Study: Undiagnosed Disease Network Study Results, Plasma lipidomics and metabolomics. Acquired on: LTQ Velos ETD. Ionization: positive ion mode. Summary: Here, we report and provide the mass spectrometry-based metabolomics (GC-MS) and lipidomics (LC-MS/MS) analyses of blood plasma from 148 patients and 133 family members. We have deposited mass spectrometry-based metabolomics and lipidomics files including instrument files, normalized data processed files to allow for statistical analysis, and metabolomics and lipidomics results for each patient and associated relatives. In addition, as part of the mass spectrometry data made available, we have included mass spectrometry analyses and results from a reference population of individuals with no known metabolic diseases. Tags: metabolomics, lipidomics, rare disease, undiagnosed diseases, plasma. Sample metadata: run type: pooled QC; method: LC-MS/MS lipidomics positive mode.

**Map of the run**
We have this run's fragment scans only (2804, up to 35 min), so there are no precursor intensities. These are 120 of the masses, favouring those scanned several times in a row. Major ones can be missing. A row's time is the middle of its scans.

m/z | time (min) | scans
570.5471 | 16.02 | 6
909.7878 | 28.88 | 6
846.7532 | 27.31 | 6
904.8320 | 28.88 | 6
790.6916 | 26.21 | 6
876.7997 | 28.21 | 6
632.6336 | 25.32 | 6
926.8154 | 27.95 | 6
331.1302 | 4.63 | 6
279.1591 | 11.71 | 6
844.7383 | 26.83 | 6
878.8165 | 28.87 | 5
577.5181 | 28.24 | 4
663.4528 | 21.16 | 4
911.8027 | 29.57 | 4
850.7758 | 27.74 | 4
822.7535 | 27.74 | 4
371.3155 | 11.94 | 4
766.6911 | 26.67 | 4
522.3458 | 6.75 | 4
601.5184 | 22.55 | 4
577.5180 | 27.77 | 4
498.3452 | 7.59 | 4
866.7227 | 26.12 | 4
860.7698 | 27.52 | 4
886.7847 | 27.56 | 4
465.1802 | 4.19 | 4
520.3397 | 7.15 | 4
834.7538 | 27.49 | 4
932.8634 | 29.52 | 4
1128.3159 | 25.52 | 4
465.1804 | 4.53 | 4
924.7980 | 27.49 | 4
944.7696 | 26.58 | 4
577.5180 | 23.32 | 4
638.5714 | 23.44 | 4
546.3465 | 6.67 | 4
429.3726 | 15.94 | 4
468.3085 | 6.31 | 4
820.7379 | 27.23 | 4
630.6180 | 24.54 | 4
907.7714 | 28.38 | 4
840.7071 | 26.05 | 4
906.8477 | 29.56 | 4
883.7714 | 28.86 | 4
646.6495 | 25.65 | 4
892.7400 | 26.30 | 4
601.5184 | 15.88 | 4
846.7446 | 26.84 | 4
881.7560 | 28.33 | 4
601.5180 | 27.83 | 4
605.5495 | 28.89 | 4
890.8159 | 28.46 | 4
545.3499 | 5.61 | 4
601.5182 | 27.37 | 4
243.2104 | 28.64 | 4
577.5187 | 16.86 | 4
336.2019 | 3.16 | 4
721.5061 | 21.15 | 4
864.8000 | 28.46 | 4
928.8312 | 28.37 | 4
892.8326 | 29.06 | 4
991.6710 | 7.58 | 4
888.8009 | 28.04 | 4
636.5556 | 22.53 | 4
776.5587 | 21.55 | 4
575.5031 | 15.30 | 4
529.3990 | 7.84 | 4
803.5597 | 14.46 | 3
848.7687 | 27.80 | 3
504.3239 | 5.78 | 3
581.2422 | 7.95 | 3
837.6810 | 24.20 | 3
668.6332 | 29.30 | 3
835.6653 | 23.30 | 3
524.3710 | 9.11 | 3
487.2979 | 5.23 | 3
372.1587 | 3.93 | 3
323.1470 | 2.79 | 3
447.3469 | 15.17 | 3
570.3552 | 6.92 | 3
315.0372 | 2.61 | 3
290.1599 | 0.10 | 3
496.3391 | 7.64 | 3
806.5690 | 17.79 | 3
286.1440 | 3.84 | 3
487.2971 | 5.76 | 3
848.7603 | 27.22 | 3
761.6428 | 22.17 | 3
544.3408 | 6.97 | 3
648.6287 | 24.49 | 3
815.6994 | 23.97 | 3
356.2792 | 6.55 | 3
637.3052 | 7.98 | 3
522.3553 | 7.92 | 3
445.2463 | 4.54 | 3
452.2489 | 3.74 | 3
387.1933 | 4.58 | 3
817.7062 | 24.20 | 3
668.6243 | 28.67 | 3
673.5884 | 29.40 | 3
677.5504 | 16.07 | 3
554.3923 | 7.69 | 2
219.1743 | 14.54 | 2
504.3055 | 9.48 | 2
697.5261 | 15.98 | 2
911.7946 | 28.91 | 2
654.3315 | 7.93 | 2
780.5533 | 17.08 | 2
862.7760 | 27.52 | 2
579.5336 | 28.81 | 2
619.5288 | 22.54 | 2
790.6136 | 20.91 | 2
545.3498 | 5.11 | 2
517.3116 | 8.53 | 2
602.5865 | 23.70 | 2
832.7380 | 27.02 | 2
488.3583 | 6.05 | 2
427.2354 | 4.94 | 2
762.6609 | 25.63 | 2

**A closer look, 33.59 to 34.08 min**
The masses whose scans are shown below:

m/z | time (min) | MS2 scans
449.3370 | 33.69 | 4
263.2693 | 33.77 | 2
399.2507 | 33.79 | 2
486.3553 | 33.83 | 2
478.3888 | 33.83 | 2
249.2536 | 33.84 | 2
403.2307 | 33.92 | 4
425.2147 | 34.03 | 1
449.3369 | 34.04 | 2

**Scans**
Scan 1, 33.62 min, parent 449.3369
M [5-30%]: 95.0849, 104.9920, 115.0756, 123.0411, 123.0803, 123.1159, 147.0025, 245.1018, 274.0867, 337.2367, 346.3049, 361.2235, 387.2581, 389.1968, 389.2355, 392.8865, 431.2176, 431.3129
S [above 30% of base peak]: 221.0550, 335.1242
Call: Tentative composition C26H45N2O4+.

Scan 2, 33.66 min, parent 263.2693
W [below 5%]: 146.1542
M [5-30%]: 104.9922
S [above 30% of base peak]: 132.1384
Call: Tentative composition C14H35N2O2+.
Annotated peaks: m/z 132.1384 C7H18NO+

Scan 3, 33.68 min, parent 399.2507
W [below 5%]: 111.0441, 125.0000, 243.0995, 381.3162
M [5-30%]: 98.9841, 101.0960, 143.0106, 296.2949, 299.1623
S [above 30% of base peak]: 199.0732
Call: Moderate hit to Tri(butoxyethyl)phosphate, CCCCOCCOP(=O)(OCCOCCCC)OCCOCCCC; C18H39O7P as [M+H]+. The formula is firmer than the structure. Belongs to Organic phosphoric acids and derivatives.
Annotated peaks: m/z 98.9841 H4O4P+; m/z 101.0960 C6H13O+; m/z 125.0000 C2H6O4P+; m/z 143.0106 C2H8O5P+; m/z 199.0732 C6H16O5P+; m/z 243.0995 C8H20O6P+; m/z 299.1623 C12H28O6P+

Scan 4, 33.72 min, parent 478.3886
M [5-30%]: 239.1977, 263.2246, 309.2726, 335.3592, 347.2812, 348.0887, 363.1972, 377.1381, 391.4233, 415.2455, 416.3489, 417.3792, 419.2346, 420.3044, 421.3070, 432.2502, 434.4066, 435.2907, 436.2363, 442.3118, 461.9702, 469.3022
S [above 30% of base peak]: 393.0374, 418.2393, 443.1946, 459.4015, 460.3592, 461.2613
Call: Tentative composition C29H52NO4+. Much of the strong signal is not assigned to this ion.

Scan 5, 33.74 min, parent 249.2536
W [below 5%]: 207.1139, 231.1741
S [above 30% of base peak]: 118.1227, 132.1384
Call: Fragments with one fitting formula: 132.1384 C7H18NO+, 118.1227 C6H16NO+. No confident formula. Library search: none.

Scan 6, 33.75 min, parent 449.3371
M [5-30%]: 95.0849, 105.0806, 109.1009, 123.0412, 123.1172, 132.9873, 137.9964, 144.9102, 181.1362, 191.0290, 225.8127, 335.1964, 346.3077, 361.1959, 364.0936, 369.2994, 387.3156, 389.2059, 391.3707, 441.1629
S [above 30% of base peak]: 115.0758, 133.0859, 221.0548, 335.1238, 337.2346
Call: Tentative composition C26H45N2O4+.

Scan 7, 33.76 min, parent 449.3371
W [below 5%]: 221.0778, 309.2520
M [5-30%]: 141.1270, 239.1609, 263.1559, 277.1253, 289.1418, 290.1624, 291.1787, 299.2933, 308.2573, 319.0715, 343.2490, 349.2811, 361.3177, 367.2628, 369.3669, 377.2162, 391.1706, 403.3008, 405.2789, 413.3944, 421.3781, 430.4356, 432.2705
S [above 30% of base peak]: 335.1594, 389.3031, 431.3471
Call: Tentative composition C26H45N2O4+. This scan alone may not settle the call. Much of the strong signal is not assigned to this ion.

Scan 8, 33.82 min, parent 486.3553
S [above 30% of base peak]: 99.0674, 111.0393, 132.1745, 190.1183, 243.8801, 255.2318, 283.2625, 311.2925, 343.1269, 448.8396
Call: Tentative composition C30H48NO4+. This scan alone may not settle the call.

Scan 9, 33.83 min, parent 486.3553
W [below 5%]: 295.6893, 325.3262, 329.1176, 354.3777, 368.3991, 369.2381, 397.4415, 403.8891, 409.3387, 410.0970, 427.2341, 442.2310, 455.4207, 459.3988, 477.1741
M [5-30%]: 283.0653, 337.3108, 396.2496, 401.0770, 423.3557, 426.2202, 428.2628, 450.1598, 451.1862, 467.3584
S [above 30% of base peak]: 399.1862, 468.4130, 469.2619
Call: Tentative composition C30H48NO4+. This scan alone may not settle the call. Much of the strong signal is not assigned to this ion.

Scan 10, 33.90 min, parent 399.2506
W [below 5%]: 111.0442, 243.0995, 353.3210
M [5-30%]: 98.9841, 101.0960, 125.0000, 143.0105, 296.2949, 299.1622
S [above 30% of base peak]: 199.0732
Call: C18H39O7P, [M+H]+: Tri(butoxyethyl)phosphate or an isomer (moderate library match). CCCCOCCOP(=O)(OCCOCCCC)OCCOCCCC. (Organic acids and derivatives > Organic phosphoric acids and derivatives).
Annotated peaks: m/z 98.9841 H4O4P+; m/z 101.0960 C6H13O+; m/z 125.0000 C2H6O4P+; m/z 143.0105 C2H8O5P+; m/z 199.0732 C6H16O5P+; m/z 243.0995 C8H20O6P+; m/z 299.1622 C12H28O6P+

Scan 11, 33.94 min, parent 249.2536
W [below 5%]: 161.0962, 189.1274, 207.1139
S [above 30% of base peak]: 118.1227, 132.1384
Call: Fragments with one fitting formula: 132.1384 C7H18NO+, 118.1227 C6H16NO+. No confident formula. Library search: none.

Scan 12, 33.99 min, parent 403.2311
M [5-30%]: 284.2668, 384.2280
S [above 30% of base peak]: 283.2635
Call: Tentative composition C20H35O8+. This scan alone may not settle the call.

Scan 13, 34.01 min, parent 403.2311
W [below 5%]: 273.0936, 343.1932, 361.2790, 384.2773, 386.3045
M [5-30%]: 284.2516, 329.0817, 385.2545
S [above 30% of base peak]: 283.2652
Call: Tentative composition C20H35O8+. This scan alone may not settle the call.

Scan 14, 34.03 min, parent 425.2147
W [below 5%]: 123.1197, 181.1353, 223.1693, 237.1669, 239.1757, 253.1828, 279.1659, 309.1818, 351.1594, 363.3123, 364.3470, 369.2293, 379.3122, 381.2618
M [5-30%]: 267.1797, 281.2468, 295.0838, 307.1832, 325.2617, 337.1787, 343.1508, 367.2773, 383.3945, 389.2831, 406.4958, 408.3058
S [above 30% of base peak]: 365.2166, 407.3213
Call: Tentative composition C20H34NaO8+.
Annotated peaks: m/z 267.1797 C12H27O6+; m/z 365.2166 C17H33O8+ loss of C3HNa

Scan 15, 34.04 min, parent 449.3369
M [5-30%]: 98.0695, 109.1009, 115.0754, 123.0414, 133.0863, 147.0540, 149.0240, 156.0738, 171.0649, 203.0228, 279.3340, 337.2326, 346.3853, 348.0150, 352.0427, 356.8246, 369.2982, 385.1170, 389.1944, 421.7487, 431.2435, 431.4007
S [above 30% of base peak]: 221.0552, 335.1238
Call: Tentative composition C26H45N2O4+.

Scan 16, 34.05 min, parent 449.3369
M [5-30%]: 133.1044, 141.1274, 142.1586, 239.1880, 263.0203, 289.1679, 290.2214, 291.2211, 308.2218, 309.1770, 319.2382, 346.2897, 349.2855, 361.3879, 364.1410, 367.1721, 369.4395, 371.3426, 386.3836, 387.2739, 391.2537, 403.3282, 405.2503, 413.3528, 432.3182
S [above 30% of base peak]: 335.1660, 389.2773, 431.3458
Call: Tentative composition C26H45N2O4+. This scan alone may not settle the call. Much of the strong signal is not assigned to this ion.

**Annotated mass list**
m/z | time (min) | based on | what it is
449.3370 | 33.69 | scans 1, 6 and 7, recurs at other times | tentatively C26H45N2O4+ (perhaps background, or a peak's tail)
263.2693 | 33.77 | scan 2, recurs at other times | tentatively C14H35N2O2+ (perhaps background, or a peak's tail)
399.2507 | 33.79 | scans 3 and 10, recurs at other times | tentatively Tri(butoxyethyl)phosphate or an isomer, C18H39O7P [M+H]+, usually a lab contaminant (perhaps background, or a peak's tail)
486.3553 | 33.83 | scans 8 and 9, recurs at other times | tentatively C30H48NO4+ (perhaps background, or a peak's tail)
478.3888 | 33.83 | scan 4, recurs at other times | tentatively C29H52NO4+ (the spectrum may be mixed) (perhaps background, or a peak's tail)
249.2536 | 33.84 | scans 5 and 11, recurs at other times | unlabelled (perhaps background, or a peak's tail)
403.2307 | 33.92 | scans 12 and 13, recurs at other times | tentatively C20H35O8+ (perhaps background, or a peak's tail)
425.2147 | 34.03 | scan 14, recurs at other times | tentatively C20H34NaO8+ (perhaps background, or a peak's tail)
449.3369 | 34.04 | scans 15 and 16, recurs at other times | tentatively C26H45N2O4+ (perhaps background, or a peak's tail)